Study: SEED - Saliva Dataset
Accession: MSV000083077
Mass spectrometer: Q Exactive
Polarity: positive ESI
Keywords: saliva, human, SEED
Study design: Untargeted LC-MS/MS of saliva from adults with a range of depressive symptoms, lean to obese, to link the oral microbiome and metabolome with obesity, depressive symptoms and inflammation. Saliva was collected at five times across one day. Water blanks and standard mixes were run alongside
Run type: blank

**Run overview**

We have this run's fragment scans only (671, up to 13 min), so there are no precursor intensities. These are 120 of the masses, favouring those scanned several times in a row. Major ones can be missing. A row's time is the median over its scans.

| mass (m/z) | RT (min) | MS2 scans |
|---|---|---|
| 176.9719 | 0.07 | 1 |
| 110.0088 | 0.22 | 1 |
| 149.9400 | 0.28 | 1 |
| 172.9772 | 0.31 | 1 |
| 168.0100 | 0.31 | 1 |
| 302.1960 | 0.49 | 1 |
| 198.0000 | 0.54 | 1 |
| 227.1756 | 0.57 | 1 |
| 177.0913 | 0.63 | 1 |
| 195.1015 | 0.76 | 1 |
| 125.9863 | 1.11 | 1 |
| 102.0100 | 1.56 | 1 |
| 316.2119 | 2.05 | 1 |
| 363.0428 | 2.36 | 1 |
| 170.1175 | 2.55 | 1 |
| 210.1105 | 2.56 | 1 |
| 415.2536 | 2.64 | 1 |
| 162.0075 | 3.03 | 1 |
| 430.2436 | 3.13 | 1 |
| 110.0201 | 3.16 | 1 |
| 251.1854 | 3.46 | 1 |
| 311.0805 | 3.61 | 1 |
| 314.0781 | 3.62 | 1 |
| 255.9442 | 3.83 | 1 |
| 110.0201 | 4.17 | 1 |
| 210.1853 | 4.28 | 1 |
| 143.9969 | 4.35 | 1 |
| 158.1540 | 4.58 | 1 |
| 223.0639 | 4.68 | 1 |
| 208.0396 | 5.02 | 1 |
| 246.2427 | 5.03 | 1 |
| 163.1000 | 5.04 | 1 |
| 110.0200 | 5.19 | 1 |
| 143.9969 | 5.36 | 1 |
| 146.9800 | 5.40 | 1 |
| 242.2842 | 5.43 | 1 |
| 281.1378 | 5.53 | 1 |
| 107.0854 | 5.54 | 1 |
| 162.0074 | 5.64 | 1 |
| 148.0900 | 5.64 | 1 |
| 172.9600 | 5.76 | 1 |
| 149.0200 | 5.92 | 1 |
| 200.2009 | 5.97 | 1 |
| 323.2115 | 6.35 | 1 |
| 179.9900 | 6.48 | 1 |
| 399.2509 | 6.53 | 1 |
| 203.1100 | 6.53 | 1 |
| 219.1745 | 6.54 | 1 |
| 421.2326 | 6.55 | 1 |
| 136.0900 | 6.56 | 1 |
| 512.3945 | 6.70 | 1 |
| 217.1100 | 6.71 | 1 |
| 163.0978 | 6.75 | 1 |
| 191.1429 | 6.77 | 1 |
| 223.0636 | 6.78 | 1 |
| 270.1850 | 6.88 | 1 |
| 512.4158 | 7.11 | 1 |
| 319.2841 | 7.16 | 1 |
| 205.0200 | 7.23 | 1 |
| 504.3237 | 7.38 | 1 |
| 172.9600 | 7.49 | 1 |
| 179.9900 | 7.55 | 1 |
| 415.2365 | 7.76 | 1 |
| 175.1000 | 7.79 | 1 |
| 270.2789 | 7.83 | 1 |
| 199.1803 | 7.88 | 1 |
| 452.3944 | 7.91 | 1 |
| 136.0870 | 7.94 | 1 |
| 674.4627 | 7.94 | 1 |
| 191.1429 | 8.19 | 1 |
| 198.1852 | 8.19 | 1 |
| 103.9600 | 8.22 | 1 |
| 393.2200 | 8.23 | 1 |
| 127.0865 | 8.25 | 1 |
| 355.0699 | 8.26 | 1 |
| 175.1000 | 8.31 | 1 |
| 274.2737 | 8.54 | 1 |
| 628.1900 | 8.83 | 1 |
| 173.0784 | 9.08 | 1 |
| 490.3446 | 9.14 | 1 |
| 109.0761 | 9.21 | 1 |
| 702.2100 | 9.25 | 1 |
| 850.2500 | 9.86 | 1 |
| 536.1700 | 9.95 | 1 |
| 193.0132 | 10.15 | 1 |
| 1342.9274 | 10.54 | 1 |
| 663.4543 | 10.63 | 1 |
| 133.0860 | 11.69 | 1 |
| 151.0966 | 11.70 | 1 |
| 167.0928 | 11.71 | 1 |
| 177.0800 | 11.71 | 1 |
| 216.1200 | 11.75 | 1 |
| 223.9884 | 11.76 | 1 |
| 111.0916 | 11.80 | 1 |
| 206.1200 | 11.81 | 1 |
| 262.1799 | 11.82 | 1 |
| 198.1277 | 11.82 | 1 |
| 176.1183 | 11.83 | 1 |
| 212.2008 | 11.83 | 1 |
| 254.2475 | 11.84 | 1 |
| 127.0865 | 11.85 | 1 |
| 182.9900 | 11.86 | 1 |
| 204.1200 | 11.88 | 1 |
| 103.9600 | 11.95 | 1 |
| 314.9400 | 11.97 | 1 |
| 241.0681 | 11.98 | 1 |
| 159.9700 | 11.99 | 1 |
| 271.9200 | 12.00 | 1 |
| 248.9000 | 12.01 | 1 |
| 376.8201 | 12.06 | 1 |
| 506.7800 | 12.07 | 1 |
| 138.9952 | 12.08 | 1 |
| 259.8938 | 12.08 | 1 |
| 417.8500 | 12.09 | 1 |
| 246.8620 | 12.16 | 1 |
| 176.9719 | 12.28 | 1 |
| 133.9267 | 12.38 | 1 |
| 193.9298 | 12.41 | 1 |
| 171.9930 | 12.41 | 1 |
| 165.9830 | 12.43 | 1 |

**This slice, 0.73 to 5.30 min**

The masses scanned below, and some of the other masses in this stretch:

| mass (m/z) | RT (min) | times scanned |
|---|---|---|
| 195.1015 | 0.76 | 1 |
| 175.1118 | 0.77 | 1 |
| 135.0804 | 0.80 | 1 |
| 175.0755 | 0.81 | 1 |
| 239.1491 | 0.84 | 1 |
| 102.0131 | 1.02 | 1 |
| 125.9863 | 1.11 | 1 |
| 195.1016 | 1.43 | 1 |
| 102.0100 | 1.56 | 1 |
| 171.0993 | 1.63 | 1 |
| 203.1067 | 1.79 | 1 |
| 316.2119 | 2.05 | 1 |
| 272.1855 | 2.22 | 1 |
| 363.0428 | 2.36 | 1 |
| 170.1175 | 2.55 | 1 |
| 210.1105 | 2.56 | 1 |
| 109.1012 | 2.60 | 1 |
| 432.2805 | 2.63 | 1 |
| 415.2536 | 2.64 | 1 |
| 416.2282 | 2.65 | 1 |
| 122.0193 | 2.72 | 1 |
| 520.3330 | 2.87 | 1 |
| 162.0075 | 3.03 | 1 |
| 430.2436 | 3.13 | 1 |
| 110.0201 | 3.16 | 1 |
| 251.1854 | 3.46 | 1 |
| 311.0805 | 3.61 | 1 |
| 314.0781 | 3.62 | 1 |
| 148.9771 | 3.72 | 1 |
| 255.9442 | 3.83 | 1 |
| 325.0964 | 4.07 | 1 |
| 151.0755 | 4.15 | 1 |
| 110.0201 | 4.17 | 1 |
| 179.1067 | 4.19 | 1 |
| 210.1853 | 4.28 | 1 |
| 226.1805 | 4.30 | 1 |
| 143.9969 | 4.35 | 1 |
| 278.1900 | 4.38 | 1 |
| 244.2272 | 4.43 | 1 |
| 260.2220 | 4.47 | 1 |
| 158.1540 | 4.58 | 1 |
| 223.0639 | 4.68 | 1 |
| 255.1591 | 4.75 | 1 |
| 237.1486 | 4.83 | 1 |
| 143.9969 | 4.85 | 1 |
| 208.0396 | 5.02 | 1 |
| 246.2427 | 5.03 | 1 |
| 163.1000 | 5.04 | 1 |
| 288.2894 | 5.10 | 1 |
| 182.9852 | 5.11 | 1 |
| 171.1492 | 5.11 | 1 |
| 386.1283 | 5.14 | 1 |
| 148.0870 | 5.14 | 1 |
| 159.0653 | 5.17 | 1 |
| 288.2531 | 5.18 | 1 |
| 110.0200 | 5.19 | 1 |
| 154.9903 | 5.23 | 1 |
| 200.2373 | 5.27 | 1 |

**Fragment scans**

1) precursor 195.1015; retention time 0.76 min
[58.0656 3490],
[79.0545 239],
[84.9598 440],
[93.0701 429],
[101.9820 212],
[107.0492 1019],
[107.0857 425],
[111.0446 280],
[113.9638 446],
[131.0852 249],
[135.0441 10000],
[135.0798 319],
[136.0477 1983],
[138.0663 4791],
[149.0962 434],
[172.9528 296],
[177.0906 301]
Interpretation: C11H15O3+; most likely C11H14O3 as [M+H]+. No structure assigned.
Peaks: 93.0701 = C7H9+; 107.0492 = C7H7O+ loss of C4H8O2; 107.0857 = C8H11+ loss of C3H4O3; 135.0441 = C8H7O2+ loss of C3H8O; 149.0962 = C10H13O+ loss of CH2O2

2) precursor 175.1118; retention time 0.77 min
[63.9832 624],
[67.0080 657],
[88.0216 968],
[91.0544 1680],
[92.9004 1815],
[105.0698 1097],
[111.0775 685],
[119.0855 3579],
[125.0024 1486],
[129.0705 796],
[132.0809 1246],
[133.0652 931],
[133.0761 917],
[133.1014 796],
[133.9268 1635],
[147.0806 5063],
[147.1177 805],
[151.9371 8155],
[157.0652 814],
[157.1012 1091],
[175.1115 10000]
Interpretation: The ion is C12H15O+.

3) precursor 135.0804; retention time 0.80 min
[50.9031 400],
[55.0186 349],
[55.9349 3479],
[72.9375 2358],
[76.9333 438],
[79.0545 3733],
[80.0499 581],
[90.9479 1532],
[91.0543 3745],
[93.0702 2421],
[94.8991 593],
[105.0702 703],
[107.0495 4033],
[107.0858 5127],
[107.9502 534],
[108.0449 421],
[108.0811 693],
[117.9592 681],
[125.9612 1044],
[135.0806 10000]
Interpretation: The ion is C9H11O+. This scan alone may not settle the call.
Peaks: 55.0186 = C3H3O+ loss of C6H8; 79.0545 = C6H7+ loss of C3H4O; 91.0543 = C7H7+ loss of C2H4O; 93.0702 = C7H9+ loss of C2H2O; 105.0702 = C8H9+ loss of CH2O; 107.0495 = C7H7O+ loss of C2H4; 107.0858 = C8H11+ loss of CO; 135.0806 = C9H11O+ (precursor)

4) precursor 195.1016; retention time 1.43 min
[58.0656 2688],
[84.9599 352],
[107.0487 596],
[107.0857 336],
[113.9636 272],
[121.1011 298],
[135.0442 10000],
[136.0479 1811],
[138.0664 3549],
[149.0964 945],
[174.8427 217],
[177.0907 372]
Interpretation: C11H15O3+; most likely C11H14O3 as [M+H]+. No structure assigned.
Peaks: 107.0487 = C7H7O+ loss of C4H8O2; 135.0442 = C8H7O2+ loss of C3H8O; 149.0964 = C10H13O+ loss of CH2O2

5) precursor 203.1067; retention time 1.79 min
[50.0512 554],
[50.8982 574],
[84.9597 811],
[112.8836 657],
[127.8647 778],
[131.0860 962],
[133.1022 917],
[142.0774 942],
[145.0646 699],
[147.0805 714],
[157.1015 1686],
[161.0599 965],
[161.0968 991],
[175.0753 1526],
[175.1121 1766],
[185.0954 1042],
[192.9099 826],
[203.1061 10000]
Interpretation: The ion is C13H15O2+.
Peaks: 131.0860 = C10H11+ loss of C3H4O2; 133.1022 = C10H13+ loss of C3H2O2; 142.0774 = C11H10+•; 145.0646 = C10H9O+ loss of C3H6O; 147.0805 = C10H11O+ loss of C3H4O; 157.1015 = C12H13+ loss of CH2O2; 161.0599 = C10H9O2+ loss of C3H6; 161.0968 = C11H13O+ loss of C2H2O; 175.0753 = C11H11O2+ loss of C2H4; 175.1121 = C12H15O+ loss of CO; 185.0954 = C13H13O+ loss of H2O; 203.1061 = C13H15O2+ (precursor)

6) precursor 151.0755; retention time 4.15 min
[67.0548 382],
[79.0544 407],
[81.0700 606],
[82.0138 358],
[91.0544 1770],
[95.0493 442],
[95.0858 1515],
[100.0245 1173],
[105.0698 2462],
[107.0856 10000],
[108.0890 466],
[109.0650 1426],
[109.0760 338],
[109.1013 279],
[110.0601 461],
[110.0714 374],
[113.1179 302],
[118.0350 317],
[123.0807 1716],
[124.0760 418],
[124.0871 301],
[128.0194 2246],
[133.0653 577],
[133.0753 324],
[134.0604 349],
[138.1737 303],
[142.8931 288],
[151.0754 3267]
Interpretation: The ion is C9H11O2+.
Peaks: 79.0544 = C6H7+ loss of C3H4O2; 81.0700 = C6H9+ loss of C3H2O2; 91.0544 = C7H7+ loss of C2H4O2; 95.0493 = C6H7O+ loss of C3H4O; 95.0858 = C7H11+ loss of C2O2; 105.0698 = C8H9+ loss of CH2O2; 107.0856 = C8H11+ loss of CO2; 109.0650 = C7H9O+ loss of C2H2O; 123.0807 = C8H11O+ loss of CO; 133.0653 = C9H9O+ loss of H2O; 151.0754 = C9H11O2+ (precursor)

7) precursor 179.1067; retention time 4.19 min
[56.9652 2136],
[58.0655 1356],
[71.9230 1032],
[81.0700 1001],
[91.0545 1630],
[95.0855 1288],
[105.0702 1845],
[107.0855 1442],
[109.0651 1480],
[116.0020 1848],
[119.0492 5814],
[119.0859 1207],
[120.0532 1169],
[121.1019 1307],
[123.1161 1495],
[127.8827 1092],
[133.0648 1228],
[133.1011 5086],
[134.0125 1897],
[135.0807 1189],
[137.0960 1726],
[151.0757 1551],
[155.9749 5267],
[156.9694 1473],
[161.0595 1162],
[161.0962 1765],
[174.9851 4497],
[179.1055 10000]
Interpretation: The ion is C11H15O2+.
Peaks: 81.0700 = C6H9+ loss of C5H6O2; 91.0545 = C7H7+ loss of C4H8O2; 95.0855 = C7H11+ loss of C4H4O2; 105.0702 = C8H9+ loss of C3H6O2; 107.0855 = C8H11+ loss of C3H4O2; 109.0651 = C7H9O+ loss of C4H6O; 119.0492 = C8H7O+ loss of C3H8O; 119.0859 = C9H11+ loss of C2H4O2; 121.1019 = C9H13+ loss of C2H2O2; 123.1161 = C9H15+ loss of C2O2; 133.0648 = C9H9O+ loss of C2H6O; 133.1011 = C10H13+ loss of CH2O2; 135.0807 = C9H11O+ loss of C2H4O; 137.0960 = C9H13O+ loss of C2H2O; 151.0757 = C9H11O2+ loss of C2H4; 161.0962 = C11H13O+ loss of H2O; 179.1055 = C11H15O2+ (precursor)

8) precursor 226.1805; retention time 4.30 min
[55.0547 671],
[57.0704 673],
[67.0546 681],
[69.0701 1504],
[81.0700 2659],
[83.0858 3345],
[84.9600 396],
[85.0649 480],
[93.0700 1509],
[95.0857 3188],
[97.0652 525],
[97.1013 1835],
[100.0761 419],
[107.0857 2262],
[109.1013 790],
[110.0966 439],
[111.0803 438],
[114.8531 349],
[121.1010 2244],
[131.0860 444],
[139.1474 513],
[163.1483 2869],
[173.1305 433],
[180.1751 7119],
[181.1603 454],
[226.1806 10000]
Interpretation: The ion is C13H24NO2+.
Peaks: 55.0547 = C4H7+; 57.0704 = C4H9+; 67.0546 = C5H7+; 69.0701 = C5H9+; 81.0700 = C6H9+; 83.0858 = C6H11+; 85.0649 = C5H9O+; 93.0700 = C7H9+; 95.0857 = C7H11+; 97.0652 = C6H9O+; 97.1013 = C7H13+; 100.0761 = C5H10NO+; 107.0857 = C8H11+; 109.1013 = C8H13+; 110.0966 = C7H12N+; 111.0803 = C7H11O+; 121.1010 = C9H13+; 131.0860 = C10H11+; 139.1474 = C10H19+ loss of C3H5NO2; 163.1483 = C12H19+ loss of CH5NO2; 180.1751 = C12H22N+ loss of CH2O2; 226.1806 = C13H24NO2+ (precursor)

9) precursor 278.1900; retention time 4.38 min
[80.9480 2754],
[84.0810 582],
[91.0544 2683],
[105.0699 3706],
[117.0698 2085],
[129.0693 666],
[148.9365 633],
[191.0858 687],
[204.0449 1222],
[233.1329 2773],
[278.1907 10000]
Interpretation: The ion is C20H24N+. Class: Dibenzocycloheptenes.
Peaks: 84.0810 = C5H10N+; 91.0544 = C7H7+; 105.0699 = C8H9+; 117.0698 = C9H9+; 129.0693 = C10H9+; 191.0858 = C15H11+ loss of C5H13N; 233.1329 = C18H17+ loss of C2H7N; 278.1907 = C20H24N+ (precursor)

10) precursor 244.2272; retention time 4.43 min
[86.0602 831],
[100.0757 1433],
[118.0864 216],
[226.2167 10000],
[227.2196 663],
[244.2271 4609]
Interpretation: C14H30NO2+; most likely C14H29NO2 as [M+H]+. No structure assigned.
Peaks: 86.0602 = C4H8NO+; 100.0757 = C5H10NO+; 226.2167 = C14H28NO+ loss of H2O; 244.2271 = C14H30NO2+ (precursor)

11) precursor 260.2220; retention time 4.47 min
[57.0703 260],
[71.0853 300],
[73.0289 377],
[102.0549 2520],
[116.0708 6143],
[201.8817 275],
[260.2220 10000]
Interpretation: C14H30NO3+; most likely C14H29NO3 as [M+H]+. No structure assigned.
Peaks: 57.0703 = C4H9+; 71.0853 = C5H11+; 73.0289 = C3H5O2+; 102.0549 = C4H8NO2+; 116.0708 = C5H10NO2+; 260.2220 = C14H30NO3+ (precursor)

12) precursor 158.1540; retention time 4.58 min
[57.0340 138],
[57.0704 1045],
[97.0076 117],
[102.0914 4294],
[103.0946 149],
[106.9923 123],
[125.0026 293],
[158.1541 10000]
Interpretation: C9H20NO+; most likely C9H19NO as [M+H]+. No structure assigned.
Peaks: 57.0704 = C4H9+; 102.0914 = C5H12NO+ loss of C4H8; 158.1541 = C9H20NO+ (precursor)

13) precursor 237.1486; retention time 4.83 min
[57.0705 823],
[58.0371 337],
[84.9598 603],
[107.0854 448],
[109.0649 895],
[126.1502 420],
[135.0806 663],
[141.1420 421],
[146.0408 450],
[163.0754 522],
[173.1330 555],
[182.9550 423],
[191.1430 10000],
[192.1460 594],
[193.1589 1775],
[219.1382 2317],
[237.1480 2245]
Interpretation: C14H21O3+; most likely C14H20O3 as [M+H]+. No structure assigned.
Peaks: 57.0705 = C4H9+; 107.0854 = C8H11+; 109.0649 = C7H9O+; 135.0806 = C9H11O+; 163.0754 = C10H11O2+ loss of C4H10O; 173.1330 = C13H17+ loss of CH2O2 + H2O; 191.1430 = C13H19O+ loss of CH2O2; 193.1589 = C13H21O+ loss of CO2; 219.1382 = C14H19O2+ loss of H2O; 237.1480 = C14H21O3+ (precursor)

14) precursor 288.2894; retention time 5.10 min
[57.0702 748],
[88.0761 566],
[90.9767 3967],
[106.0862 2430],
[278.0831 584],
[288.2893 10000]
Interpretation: The ion is C17H38NO2+.

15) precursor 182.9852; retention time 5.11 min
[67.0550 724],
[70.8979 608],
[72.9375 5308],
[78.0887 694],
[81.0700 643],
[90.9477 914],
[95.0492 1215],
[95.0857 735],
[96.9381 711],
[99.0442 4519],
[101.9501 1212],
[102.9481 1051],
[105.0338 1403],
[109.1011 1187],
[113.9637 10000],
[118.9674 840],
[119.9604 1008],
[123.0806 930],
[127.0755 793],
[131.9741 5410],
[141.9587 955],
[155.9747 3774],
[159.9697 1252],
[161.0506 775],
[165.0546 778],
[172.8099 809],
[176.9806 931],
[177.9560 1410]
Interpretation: Likely inorganic or metal-containing ion.

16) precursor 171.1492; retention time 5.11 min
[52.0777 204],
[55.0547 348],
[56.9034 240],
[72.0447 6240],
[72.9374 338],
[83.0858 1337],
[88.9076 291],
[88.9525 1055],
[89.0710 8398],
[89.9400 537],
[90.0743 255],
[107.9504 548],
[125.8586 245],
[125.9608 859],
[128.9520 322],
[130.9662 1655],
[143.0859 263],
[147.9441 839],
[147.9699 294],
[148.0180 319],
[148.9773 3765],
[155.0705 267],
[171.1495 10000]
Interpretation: [M+H]+ of C9H18N2O; best candidate, uncertain: 3-Cyclohexyl-1,1-dimethylurea, CN(C)C(=O)NC1CCCCC1.
Peaks: 55.0547 = C4H7+; 72.0447 = C3H6NO+ loss of C6H13N; 83.0858 = C6H11+ loss of C3H8N2O; 89.0710 = C3H9N2O+ loss of C6H10; 171.1495 = C9H19N2O+ (precursor)
Ranked candidates for C9H18N2O [M+H]+: 3-Cyclohexyl-1,1-dimethylurea, CN(C)C(=O)NC1CCCCC1 0.58; other 0.42

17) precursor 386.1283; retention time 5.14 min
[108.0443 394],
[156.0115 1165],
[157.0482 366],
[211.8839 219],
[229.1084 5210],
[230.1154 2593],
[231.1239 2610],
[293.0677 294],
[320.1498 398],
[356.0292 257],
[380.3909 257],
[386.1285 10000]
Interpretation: C18H20N5O3S+; most likely C18H19N5O3S as [M+H]+. No structure assigned.
Peaks: 108.0443 = C6H6NO+; 156.0115 = C6H6NO2S+; 229.1084 = C12H13N4O+; 230.1154 = C12H14N4O+•; 231.1239 = C12H15N4O+; 293.0677 = C15H9N4O3+; 320.1498 = C18H18N5O+ loss of H2O2S; 386.1285 = C18H20N5O3S+ (precursor)
Ranked candidates for C18H19N5O3S [M+H]+: Nc1ccc(S(=O)(=O)Nc2nc3ccccc3nc2N2CCOCC2)cc1 0.11; other 0.89

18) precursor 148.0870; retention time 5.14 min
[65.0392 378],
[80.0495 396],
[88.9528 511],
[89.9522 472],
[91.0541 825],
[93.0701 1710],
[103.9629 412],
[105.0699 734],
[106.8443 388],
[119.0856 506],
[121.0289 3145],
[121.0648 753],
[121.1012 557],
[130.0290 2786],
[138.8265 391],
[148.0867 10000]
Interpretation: Best ion formula, uncertain: C8H10N3+. This spectrum alone may not be enough to confirm it.

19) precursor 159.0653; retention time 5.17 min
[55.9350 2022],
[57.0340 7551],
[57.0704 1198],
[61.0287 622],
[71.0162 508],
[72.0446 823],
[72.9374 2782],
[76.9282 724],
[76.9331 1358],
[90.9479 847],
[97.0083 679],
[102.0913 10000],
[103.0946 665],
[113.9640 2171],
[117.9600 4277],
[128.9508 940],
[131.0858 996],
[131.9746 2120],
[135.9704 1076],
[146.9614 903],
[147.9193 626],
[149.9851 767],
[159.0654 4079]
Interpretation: Best ion formula, uncertain: C7H11O4+. This scan alone may not settle the call.

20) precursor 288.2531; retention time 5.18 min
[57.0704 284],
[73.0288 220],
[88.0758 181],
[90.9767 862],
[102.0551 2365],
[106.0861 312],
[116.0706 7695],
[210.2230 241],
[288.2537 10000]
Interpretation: [M+H]+ of C16H33NO3; probably 2-(dodecylamino)-3-hydroxybutanoic acid, CCCCCCCCCCCCNC(C(=O)O)C(C)O or a near isomer.
Peaks: 102.0551 = C4H8NO2+; 106.0861 = C4H12NO2+; 116.0706 = C5H10NO2+; 288.2537 = C16H34NO3+ (precursor)
Ranked candidates for C16H33NO3 [M+H]+: 2-(dodecylamino)-3-hydroxybutanoic acid, CCCCCCCCCCCCNC(C(=O)O)C(C)O 0.35; 3-[2-hydroxydodecyl(methyl)amino]propanoic acid, CCCCCCCCCCC(O)CN(C)CCC(=O)O 0.06; other 0.59

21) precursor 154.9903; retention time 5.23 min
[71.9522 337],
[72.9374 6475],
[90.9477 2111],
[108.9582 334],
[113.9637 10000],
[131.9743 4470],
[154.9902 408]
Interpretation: Likely inorganic or metal-containing ion.

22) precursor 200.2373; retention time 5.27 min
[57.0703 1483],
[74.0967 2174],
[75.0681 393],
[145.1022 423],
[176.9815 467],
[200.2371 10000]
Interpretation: The ion is C13H30N+.
Peaks: 57.0703 = C4H9+; 74.0967 = C4H12N+; 200.2371 = C13H30N+ (precursor)

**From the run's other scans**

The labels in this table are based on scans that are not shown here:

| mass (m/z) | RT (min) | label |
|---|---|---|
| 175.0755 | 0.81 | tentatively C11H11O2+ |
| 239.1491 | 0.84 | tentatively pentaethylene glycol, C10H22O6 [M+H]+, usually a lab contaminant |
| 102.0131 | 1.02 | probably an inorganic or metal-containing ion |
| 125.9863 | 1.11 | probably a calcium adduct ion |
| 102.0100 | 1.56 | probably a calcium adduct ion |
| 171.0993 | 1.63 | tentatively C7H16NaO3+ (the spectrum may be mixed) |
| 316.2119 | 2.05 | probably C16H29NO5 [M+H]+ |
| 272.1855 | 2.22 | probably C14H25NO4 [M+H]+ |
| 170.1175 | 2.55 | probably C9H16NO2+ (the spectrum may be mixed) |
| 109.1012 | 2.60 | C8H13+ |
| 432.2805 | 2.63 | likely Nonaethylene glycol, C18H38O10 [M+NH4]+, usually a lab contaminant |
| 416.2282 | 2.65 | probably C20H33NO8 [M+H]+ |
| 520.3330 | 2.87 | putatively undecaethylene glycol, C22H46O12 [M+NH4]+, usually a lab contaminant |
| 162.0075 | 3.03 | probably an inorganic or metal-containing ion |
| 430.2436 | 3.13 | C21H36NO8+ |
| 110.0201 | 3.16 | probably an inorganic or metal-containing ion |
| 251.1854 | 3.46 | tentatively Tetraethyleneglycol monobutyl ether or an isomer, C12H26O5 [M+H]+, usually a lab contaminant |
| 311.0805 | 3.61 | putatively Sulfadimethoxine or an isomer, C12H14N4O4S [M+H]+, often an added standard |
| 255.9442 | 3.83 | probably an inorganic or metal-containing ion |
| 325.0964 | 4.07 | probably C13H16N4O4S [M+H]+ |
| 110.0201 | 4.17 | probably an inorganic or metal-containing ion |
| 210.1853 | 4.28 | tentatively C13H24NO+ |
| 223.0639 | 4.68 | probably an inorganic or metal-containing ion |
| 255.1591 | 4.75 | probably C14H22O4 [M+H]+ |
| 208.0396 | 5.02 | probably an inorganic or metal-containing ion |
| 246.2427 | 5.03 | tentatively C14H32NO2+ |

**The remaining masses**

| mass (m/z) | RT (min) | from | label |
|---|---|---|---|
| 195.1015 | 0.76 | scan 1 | probably C11H14O3 [M+H]+ |
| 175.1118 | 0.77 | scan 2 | probably C12H15O+ |
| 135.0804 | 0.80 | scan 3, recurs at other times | probably C9H11O+ (perhaps background, or a peak's tail) |
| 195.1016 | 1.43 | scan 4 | probably C11H14O3 [M+H]+ |
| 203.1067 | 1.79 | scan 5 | C13H15O2+ |
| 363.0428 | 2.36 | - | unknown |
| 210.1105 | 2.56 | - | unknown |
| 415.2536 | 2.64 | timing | probably [M+H]+ of the molecule that gives 432.2805 (likely Nonaethylene glycol), usually a lab contaminant |
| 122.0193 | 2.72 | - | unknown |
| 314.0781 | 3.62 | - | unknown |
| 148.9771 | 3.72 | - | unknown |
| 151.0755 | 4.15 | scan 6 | C9H11O2+ |
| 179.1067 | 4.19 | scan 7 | C11H15O2+ |
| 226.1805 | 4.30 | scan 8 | C13H24NO2+ |
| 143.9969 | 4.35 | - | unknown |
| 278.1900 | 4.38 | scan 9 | C20H24N+ |
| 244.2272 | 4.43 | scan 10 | probably C14H29NO2 [M+H]+ |
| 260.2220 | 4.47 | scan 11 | probably C14H29NO3 [M+H]+ |
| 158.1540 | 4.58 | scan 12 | probably C9H19NO [M+H]+ |
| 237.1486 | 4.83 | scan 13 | probably C14H20O3 [M+H]+ |
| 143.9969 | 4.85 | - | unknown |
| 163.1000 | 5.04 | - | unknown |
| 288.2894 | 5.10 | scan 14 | probably C17H38NO2+ |
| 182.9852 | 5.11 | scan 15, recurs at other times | probably an inorganic or metal-containing ion (perhaps background, or a peak's tail) |
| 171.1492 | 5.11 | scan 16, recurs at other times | tentatively 3-Cyclohexyl-1,1-dimethylurea, C9H18N2O [M+H]+ (perhaps background, or a peak's tail) |
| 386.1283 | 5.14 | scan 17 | probably C18H19N5O3S [M+H]+ |
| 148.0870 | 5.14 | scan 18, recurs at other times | tentatively C8H10N3+ (perhaps background, or a peak's tail) |
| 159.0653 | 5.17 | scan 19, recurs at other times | tentatively C7H11O4+ (perhaps background, or a peak's tail) |
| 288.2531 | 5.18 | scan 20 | likely 2-(dodecylamino)-3-hydroxybutanoic acid or an isomer, C16H33NO3 [M+H]+ |
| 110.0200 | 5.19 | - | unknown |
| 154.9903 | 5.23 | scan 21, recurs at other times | probably an inorganic or metal-containing ion (perhaps background, or a peak's tail) |
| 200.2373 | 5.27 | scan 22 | C13H30N+ |

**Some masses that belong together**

- At 2.63 min, 2 masses probably come from one molecule, likely Nonaethylene glycol (C18H38O10), usually a lab contaminant: 432.2805 [M+NH4]+ and 415.2536 [M+H]+.